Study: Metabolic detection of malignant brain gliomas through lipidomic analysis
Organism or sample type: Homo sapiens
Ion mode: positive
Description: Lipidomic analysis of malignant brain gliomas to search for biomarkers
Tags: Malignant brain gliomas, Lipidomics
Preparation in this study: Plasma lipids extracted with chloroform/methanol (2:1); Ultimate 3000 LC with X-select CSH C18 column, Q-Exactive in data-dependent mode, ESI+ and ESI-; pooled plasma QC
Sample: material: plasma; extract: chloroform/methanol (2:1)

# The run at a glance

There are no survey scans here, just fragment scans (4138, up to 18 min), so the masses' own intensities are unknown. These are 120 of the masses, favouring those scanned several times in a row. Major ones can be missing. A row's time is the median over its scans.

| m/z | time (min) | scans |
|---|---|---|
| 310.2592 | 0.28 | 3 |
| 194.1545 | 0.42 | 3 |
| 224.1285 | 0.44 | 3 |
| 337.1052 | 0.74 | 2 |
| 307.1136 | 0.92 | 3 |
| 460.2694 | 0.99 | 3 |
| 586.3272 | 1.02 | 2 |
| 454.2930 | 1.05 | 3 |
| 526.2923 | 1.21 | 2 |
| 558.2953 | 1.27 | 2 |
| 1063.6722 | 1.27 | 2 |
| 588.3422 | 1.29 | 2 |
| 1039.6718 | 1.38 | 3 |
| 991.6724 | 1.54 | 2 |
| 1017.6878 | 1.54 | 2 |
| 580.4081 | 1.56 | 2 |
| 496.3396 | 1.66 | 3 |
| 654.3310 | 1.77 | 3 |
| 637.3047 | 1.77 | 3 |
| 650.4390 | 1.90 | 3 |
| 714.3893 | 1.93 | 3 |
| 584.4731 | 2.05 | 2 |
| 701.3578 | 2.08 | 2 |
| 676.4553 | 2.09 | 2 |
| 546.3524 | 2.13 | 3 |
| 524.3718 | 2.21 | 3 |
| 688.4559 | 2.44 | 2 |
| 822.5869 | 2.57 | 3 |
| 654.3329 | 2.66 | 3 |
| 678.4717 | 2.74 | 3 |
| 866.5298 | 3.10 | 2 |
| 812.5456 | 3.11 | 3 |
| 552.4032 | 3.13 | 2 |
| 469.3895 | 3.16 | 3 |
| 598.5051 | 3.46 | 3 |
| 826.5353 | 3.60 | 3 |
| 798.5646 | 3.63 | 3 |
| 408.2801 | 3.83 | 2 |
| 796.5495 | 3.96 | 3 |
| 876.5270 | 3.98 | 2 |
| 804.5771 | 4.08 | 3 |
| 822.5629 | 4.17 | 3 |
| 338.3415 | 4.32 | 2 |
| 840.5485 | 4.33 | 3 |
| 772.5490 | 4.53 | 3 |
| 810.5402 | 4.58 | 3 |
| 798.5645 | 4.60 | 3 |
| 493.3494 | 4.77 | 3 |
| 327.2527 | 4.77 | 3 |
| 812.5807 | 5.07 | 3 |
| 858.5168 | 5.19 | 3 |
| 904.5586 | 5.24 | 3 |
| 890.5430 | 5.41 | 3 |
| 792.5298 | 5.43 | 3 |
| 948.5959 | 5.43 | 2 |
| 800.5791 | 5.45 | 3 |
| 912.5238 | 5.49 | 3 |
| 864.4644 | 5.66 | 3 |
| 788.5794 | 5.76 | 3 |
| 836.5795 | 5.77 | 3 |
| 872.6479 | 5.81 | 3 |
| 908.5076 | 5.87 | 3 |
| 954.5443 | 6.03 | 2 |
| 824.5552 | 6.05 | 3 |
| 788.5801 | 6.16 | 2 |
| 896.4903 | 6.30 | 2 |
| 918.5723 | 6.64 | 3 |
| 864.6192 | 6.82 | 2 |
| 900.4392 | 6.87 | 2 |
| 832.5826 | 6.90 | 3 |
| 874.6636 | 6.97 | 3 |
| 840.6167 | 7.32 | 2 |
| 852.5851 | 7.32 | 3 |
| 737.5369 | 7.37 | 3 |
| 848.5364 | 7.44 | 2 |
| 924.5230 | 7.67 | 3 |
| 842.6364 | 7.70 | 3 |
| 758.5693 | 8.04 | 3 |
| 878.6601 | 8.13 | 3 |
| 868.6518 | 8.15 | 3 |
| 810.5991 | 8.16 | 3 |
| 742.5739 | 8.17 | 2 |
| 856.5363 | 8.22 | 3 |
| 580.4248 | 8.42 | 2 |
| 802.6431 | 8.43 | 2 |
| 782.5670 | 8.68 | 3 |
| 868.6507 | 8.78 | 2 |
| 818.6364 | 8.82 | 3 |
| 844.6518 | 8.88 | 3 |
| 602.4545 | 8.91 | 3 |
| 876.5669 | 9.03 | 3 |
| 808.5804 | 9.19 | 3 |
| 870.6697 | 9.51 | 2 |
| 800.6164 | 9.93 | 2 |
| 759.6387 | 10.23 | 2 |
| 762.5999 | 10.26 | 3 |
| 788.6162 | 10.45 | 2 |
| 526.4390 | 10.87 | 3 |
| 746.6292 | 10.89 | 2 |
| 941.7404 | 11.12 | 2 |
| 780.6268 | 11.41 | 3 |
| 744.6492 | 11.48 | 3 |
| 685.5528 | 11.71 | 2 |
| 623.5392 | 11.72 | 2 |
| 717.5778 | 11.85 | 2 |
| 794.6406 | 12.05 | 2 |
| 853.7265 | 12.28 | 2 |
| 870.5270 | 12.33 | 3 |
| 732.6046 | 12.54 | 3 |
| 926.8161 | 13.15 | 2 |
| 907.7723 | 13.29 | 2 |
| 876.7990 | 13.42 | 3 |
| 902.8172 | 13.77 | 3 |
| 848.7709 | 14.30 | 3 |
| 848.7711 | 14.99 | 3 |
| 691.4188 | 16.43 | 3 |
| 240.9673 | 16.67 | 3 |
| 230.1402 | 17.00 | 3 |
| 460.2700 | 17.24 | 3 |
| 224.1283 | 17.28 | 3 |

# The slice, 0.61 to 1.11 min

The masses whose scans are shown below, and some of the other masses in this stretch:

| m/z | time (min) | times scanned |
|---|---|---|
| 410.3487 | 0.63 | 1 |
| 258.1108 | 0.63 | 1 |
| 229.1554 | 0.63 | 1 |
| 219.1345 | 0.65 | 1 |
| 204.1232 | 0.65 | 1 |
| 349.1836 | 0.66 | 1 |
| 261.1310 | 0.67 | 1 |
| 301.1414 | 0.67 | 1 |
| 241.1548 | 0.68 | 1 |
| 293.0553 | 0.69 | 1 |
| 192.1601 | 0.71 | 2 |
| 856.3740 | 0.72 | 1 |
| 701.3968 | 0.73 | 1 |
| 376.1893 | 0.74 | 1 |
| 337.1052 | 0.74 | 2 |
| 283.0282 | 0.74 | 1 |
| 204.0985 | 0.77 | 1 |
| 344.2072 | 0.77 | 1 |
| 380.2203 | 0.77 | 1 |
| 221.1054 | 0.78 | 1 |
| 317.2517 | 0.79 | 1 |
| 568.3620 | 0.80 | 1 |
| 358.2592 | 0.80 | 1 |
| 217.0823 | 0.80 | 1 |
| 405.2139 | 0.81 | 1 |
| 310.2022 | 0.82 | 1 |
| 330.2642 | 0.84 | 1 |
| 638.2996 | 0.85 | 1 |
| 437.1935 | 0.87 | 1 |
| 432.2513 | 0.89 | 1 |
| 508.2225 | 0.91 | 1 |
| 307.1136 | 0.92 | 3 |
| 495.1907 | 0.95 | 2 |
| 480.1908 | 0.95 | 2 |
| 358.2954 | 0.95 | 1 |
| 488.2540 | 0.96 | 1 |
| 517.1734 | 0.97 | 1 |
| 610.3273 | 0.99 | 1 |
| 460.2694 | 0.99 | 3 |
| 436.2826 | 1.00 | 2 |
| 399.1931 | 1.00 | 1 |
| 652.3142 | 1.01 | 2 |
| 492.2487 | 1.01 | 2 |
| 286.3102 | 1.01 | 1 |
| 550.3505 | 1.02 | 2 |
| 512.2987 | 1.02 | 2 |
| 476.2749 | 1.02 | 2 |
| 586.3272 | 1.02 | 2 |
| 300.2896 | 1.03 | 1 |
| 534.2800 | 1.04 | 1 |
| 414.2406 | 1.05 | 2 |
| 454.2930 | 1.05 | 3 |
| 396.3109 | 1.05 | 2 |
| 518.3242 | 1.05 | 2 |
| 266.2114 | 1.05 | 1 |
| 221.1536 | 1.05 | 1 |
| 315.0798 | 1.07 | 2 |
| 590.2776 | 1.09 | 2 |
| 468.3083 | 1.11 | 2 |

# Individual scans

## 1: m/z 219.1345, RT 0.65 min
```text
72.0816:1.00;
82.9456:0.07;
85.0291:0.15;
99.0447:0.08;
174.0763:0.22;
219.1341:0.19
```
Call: C9H19N2O4+; most likely C9H18N2O4 as [M+H]+. No structure assigned. Likely class: Carboxylic acids and derivatives.
Annotated peaks: 72.0816 C4H10N+; 85.0291 C4H5O2+; 99.0447 C5H7O2+; 174.0763 C7H12NO4+; 219.1341 C9H19N2O4+ (precursor)

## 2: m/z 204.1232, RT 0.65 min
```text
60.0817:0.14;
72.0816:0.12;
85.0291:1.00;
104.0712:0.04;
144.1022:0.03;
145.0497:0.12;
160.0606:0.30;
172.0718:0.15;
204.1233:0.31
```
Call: Ion formula C9H18NO4+; adduct and structure open. Likely class: Carboxylic acids and derivatives.
Annotated peaks: 60.0817 C3H10N+; 72.0816 C4H10N+; 85.0291 C4H5O2+; 145.0497 C6H9O4+; 160.0606 C6H10NO4+; 204.1233 C9H18NO4+ (precursor)

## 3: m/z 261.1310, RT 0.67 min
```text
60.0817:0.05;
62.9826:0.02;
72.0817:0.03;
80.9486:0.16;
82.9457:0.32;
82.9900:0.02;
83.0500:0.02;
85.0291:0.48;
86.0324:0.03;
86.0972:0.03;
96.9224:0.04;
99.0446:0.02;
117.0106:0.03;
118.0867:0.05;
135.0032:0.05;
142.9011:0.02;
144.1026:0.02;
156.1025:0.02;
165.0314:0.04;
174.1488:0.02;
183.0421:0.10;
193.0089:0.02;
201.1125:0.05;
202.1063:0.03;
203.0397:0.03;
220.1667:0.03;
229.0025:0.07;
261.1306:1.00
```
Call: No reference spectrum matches. No formula scored well. Small ions: 118.0867 C5H12NO2+, 86.0972 C5H12N+, 83.0500 C5H7O+, 60.0817 C3H10N+.

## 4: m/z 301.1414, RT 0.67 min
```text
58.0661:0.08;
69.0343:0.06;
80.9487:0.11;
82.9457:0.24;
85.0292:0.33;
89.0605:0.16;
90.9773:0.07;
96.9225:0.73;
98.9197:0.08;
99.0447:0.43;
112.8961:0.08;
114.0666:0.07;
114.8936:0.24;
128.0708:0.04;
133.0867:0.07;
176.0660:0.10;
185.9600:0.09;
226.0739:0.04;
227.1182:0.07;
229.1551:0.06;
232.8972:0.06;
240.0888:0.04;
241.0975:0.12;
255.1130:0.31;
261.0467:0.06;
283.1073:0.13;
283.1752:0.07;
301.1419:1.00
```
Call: Ion formula C16H22NaO4+; adduct and structure open. This ion alone may not settle the call.

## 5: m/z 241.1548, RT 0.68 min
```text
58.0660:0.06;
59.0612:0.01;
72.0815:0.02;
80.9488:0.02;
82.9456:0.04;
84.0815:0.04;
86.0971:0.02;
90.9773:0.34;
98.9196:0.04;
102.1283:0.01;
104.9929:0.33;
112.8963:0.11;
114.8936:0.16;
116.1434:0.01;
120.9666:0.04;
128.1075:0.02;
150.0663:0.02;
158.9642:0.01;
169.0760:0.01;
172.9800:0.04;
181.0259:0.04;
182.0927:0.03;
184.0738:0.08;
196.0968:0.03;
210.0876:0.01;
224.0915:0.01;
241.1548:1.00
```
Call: Ion formula probably C12H21N2O3+. This ion alone may not settle the call.

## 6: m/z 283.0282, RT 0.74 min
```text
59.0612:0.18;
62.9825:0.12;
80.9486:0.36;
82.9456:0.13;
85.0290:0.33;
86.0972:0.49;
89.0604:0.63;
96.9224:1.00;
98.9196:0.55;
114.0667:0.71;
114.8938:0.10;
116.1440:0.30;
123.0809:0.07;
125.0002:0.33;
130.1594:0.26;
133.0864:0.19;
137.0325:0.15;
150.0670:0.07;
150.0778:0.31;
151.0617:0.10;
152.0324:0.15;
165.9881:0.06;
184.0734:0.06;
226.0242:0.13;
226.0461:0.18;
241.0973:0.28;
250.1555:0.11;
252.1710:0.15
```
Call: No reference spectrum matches. No formula scored well. Small ions: 85.0290 C4H5O2+, 59.0612 C2H7N2+.

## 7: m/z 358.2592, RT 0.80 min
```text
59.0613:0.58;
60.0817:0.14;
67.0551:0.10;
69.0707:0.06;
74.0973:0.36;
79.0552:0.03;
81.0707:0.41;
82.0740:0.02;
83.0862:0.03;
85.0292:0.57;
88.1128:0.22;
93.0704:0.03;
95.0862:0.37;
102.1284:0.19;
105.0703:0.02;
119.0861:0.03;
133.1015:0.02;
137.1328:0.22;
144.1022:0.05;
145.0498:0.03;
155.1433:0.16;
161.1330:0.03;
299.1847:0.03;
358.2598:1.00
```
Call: CAR 12:1;O, C19H35NO5, [M+H]+; acylcarnitine by its class-specific fragments.
Annotated peaks: 60.0817 C3H10N+; 67.0551 C5H7+; 69.0707 C5H9+; 74.0973 C4H12N+; 79.0552 C6H7+; 81.0707 C6H9+; 83.0862 C6H11+; 85.0292 C4H5O2+; 88.1128 C5H14N+; 93.0704 C7H9+; 95.0862 C7H11+; 102.1284 C6H16N+; 119.0861 C9H11+; 137.1328 C10H17+; 144.1022 C7H14NO2+; 145.0498 C6H9O4+; 155.1433 C10H19O+; 161.1330 C12H17+; 299.1847 C16H27O5+; 358.2598 C19H36NO5+ (precursor)

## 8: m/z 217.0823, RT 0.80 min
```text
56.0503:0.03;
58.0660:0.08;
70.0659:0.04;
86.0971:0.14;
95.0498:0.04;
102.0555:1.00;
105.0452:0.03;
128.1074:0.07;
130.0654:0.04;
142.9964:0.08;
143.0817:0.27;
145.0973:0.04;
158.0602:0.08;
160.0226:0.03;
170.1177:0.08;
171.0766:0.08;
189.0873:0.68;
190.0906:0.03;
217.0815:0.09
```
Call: C8H13N2O5+; most likely C8H12N2O5 as [M+H]+. No structure assigned. Likely class: Carboxylic acids and derivatives.
Structure candidates, most likely first: 2-[4-(carboxymethyl)-3-oxopiperazin-1-yl]acetic acid, O=C(O)CN1CCN(CC(=O)O)C(=O)C1 as [M+H]+, p=10%; Ethylenediaminetriacetic acid, O=C(O)CNCCN(CC(=O)O)CC(=O)O as [M+H-H2O]+, p=3%; not listed, p=87%
Annotated peaks: 58.0660 C3H8N+; 70.0659 C4H8N+; 86.0971 C5H12N+; 95.0498 C6H7O+; 102.0555 C4H8NO2+; 143.0817 C6H11N2O2+; 145.0973 C6H13N2O2+; 171.0766 C7H11N2O3+; 189.0873 C7H13N2O4+; 217.0815 C8H13N2O5+ (precursor)

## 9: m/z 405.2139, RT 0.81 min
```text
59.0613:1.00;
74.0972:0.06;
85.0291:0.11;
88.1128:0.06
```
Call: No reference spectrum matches. No formula scored well. Small ions: 88.1128 C5H14N+, 85.0291 C4H5O2+, 74.0972 C4H12N+, 59.0613 C2H7N2+.

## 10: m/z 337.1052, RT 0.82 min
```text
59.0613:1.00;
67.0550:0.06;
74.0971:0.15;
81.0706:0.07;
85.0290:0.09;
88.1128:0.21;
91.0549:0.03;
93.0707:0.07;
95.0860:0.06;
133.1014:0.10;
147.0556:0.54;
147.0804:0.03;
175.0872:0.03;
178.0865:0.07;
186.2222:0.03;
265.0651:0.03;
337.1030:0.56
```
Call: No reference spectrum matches. Candidate ion formulas, none certain: C12H21N2O7S+ 0.08. Small ions: 133.1014 C10H13+, 95.0860 C7H11+, 93.0707 C7H9+, 88.1128 C5H14N+, 85.0290 C4H5O2+, 81.0706 C6H9+, 74.0971 C4H12N+, 67.0550 C5H7+, 59.0613 C2H7N2+.

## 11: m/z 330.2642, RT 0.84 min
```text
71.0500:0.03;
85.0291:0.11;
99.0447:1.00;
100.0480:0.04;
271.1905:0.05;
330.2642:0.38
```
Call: Ion formula C18H36NO4+; adduct and structure open. Likely class: Fatty Acyls.
Annotated peaks: 85.0291 C4H5O2+; 99.0447 C5H7O2+; 271.1905 C15H27O4+; 330.2642 C18H36NO4+ (precursor)

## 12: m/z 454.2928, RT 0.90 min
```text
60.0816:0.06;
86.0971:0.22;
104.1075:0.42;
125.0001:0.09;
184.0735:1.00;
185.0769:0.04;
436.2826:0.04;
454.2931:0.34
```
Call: [M+H]+ of LPC 13:0, C21H44NO7P (rule-based lipid annotation).
Annotated peaks: 60.0816 C3H10N+; 86.0971 C5H12N+; 104.1075 C5H14NO+; 125.0001 C2H6O4P+; 436.2826 C21H43NO6P+; 454.2931 C21H45NO7P+ (precursor)

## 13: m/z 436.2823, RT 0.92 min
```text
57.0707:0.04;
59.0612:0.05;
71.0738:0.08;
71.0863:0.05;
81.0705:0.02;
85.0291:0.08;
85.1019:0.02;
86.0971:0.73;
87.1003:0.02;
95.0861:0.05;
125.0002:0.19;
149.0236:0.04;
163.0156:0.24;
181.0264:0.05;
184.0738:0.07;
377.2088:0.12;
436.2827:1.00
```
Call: Comes out with scan 12, and together they fit one molecule, C21H44NO7P, as [M+H]+ there and [M+H-H2O]+ here. A weak lead: LPC 13:0, C21H44NO7P, [M+H-H2O]+. This ion alone may not settle the call.
Annotated peaks: 57.0707 C4H9+; 71.0863 C5H11+; 85.0291 C4H5O2+; 86.0971 C5H12N+; 95.0861 C7H11+; 125.0002 C2H6O4P+; 149.0236 C8H5O3+; 163.0156 C5H8O4P+; 181.0264 C5H10O5P+; 377.2088 C18H34O6P+; 436.2827 C21H43NO6P+ (precursor)

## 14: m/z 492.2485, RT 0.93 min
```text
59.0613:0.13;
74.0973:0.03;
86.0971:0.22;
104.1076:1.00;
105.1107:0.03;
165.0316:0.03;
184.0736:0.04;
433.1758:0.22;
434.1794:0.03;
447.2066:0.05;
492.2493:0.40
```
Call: Comes out with scan 12, and the two masses fit one molecule, C21H44NO7P, as [M+H]+ there and [M+K]+ here. Probably LPC 13:0, C21H44NO7P, as [M+K]+.
Annotated peaks: 86.0971 C5H12N+; 104.1076 C5H14NO+; 433.1758 C18H35KO7P+; 492.2493 C21H44KNO7P+ (precursor)

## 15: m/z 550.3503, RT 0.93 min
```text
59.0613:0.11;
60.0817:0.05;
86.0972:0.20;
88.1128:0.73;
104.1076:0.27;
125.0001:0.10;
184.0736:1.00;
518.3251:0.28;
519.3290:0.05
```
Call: Probably PC 19:1, C27H52NO8P, as [M+H]+.
Annotated peaks: 60.0817 C3H10N+; 86.0972 C5H12N+; 88.1128 C5H14N+; 104.1076 C5H14NO+; 125.0001 C2H6O4P+; 518.3251 C26H49NO7P+

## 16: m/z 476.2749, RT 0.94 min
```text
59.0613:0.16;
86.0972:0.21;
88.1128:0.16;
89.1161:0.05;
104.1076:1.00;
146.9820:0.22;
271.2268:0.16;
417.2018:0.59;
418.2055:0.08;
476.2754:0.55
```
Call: Comes out with scan 12, and together they fit one molecule, C21H44NO7P, as [M+H]+ there and [M+Na]+ here. A weak lead: LPC 13:0, C21H44NO7P, [M+Na]+.
Annotated peaks: 86.0972 C5H12N+; 88.1128 C5H14N+; 104.1076 C5H14NO+; 146.9820 C2H5NaO4P+; 271.2268 C16H31O3+; 417.2018 C18H35NaO7P+; 476.2754 C21H44NNaO7P+ (precursor)

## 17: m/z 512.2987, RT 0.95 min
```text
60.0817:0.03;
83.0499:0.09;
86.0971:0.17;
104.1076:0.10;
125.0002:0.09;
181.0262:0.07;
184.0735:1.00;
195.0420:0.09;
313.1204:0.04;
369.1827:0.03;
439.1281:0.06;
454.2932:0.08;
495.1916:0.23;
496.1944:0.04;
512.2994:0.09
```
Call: A weak lead: LPC 15:1;O2 or its isomer PC O-15:1;O2, C23H46NO9P, [M+H]+.
Annotated peaks: 83.0499 C5H7O+; 86.0971 C5H12N+; 104.1076 C5H14NO+; 125.0002 C2H6O4P+; 181.0262 C5H10O5P+; 195.0420 C6H12O5P+; 454.2932 C21H45NO7P+; 512.2994 C23H47NO9P+ (precursor)

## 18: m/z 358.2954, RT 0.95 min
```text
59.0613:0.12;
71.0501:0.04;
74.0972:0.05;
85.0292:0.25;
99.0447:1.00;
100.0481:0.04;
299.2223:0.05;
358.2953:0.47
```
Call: Ion formula C20H40NO4+; adduct and structure open. Likely class: Fatty Acyls.
Annotated peaks: 74.0972 C4H12N+; 85.0292 C4H5O2+; 99.0447 C5H7O2+; 299.2223 C17H31O4+; 358.2953 C20H40NO4+ (precursor)

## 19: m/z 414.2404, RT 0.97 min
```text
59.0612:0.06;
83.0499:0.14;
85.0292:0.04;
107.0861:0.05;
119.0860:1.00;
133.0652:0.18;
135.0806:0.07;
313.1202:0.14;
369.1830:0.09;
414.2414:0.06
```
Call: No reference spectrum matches. Candidate ion formulas, none certain: C21H37NO5P+ 0.22. Small ions: 119.0860 C9H11+, 83.0499 C5H7O+, 59.0612 C2H7N2+.

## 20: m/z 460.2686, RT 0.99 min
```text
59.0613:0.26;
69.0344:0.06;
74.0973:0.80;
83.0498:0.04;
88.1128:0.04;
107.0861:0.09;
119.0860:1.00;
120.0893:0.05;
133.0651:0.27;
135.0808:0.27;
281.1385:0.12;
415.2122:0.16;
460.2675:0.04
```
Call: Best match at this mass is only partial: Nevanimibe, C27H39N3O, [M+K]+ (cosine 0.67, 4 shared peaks). No formula scored well. Mass differences fit C2H7N to 415.2122. Small ions: 119.0860 C9H11+, 107.0861 C8H11+, 74.0973 C4H12N+, 69.0344 C4H5O+, 59.0613 C2H7N2+.

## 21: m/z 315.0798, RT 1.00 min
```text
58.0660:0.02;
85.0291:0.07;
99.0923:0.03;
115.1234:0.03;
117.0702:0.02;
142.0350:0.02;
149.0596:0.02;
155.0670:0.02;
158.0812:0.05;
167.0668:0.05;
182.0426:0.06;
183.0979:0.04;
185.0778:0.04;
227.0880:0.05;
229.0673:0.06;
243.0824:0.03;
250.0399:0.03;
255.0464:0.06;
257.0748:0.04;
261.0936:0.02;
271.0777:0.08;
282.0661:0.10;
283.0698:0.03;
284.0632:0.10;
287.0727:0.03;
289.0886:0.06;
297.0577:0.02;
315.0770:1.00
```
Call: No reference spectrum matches. No formula scored well. Small ions: 117.0702 C9H9+, 99.0923 C5H11N2+, 85.0291 C4H5O2+, 58.0660 C3H8N+.

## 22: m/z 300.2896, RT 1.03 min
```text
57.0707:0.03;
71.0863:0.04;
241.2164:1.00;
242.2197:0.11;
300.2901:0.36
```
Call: C18H38NO2+; most likely C18H38NO2 as [M]+. No structure assigned.
Structure candidates for C18H38NO2 [M]+, most likely first: trimethyl(2-tridecanoyloxyethyl)azanium, CCCCCCCCCCCCC(=O)OCC[N+](C)(C)C (in silico), p=20%; not listed, p=80%
Annotated peaks: 241.2164 C15H29O2+; 300.2901 C18H38NO2+ (precursor)

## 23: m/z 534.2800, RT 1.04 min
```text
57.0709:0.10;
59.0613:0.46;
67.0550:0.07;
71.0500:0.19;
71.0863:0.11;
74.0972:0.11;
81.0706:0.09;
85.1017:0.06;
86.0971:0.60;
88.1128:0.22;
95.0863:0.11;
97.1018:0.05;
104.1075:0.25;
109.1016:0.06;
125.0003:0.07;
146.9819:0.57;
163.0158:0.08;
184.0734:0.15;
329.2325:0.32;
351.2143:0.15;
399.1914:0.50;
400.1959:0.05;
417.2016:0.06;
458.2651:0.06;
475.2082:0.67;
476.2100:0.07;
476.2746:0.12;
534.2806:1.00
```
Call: Comes out with scan 17, and together they fit one molecule, C23H46NO9P, as [M+H]+ there and [M+Na]+ here. A weak lead: PC 15:0;O, C23H46NO9P, [M+Na]+.
Annotated peaks: 57.0709 C4H9+; 67.0550 C5H7+; 71.0500 C4H7O+; 71.0863 C5H11+; 74.0972 C4H12N+; 81.0706 C6H9+; 85.1017 C6H13+; 86.0971 C5H12N+; 88.1128 C5H14N+; 95.0863 C7H11+; 97.1018 C7H13+; 104.1075 C5H14NO+; 109.1016 C8H13+; 146.9819 C2H5NaO4P+; 351.2143 C18H32NaO5+; 399.1914 C18H33NaO6P+; 417.2016 C18H35NaO7P+; 458.2651 C21H42NNaO6P+; 475.2082 C20H37NaO9P+; 476.2746 C21H44NNaO7P+; 534.2806 C23H46NNaO9P+ (precursor)

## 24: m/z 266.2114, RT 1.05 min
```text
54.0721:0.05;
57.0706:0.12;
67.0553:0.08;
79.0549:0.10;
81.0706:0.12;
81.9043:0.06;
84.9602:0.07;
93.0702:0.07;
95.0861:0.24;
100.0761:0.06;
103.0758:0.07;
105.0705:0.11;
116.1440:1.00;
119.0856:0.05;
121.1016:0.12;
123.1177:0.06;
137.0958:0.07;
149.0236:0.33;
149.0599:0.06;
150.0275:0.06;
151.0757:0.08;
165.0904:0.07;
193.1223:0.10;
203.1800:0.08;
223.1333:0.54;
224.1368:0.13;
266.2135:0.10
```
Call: Ion formula C16H28NO2+; adduct and structure open. This scan alone may not settle the call.
Annotated peaks: 57.0706 C4H9+; 67.0553 C5H7+; 79.0549 C6H7+; 81.0706 C6H9+; 93.0702 C7H9+; 95.0861 C7H11+; 103.0758 C5H11O2+; 105.0705 C8H9+; 119.0856 C9H11+; 121.1016 C9H13+; 123.1177 C9H15+; 137.0958 C9H13O+; 151.0757 C9H11O2+; 193.1223 C12H17O2+; 203.1800 C15H23+; 266.2135 C16H28NO2+ (precursor)

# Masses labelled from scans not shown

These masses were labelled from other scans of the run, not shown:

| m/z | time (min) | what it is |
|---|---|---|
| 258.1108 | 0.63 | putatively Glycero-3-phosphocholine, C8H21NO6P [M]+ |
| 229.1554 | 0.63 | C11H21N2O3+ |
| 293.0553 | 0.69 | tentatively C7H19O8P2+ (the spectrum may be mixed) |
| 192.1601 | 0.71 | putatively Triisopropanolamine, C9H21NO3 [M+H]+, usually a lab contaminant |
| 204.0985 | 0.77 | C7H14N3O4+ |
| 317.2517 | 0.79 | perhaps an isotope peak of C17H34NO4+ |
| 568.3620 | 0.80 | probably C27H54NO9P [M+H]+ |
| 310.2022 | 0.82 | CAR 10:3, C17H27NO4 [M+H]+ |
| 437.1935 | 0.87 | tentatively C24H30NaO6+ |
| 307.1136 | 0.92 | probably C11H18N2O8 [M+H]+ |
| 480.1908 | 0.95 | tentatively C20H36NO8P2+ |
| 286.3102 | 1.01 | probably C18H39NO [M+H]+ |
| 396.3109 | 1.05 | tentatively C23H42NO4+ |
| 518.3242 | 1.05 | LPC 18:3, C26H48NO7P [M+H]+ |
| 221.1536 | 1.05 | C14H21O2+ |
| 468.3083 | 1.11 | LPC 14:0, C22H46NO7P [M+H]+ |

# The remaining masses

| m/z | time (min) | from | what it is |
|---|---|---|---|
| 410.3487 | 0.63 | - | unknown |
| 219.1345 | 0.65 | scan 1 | probably C9H18N2O4 [M+H]+ |
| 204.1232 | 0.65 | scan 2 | C9H18NO4+ |
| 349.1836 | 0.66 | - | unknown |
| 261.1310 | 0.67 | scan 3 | unknown |
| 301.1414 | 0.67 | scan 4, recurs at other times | probably C16H22NaO4+ (perhaps background, or a peak's tail) |
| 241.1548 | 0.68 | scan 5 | tentatively C12H21N2O3+ |
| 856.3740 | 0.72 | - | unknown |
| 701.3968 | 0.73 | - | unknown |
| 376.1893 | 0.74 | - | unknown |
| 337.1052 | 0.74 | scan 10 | unknown |
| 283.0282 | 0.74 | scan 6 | unknown |
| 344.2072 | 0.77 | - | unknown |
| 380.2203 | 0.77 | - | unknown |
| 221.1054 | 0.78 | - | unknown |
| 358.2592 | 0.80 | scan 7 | CAR 12:1;O, C19H35NO5 [M+H]+ |
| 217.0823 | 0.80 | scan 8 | probably C8H12N2O5 [M+H]+ |
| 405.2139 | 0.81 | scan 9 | unknown |
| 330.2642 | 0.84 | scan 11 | C18H36NO4+ |
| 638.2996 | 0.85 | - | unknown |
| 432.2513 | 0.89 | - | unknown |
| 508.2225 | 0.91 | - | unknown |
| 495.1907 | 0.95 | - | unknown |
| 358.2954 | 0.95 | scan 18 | C20H40NO4+ |
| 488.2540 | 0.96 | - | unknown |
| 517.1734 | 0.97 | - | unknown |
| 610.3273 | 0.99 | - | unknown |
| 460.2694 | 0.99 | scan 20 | unknown |
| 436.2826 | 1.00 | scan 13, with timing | probably [M+H-H2O]+ of the molecule that gives 454.2930 (LPC 13:0) |
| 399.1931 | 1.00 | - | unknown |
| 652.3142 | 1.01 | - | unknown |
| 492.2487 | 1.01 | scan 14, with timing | probably [M+K]+ of the molecule that gives 454.2930 (LPC 13:0) |
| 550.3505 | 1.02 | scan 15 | likely PC 19:1, C27H52NO8P [M+H]+ |
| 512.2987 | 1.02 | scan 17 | tentatively LPC 15:1;O2 or its isomer PC O-15:1;O2, C23H46NO9P [M+H]+ |
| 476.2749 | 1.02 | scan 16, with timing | probably [M+Na]+ of the molecule that gives 454.2930 (LPC 13:0) |
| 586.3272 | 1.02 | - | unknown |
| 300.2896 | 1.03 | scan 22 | probably C18H38NO2 [M]+ |
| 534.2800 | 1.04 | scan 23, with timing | probably [M+Na]+ of the molecule that gives 512.2987 (tentatively LPC 15:1;O2 or its isomer PC O-15:1;O2) |
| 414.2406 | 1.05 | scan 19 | unknown |
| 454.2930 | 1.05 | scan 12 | LPC 13:0, C21H44NO7P [M+H]+ |
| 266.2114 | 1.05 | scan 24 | probably C16H28NO2+ |
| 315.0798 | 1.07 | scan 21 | unknown |
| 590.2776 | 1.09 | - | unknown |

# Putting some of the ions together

- At 1.02 min, 2 masses probably come from one molecule, tentatively LPC 15:1;O2 or its isomer PC O-15:1;O2 (C23H46NO9P): 512.2987 [M+H]+ and 534.2800 [M+Na]+.
- At 1.05 min, 4 masses probably come from one molecule, LPC 13:0 (C21H44NO7P): 454.2930 [M+H]+, 476.2749 [M+Na]+, 492.2487 [M+K]+ and 436.2826 [M+H-H2O]+.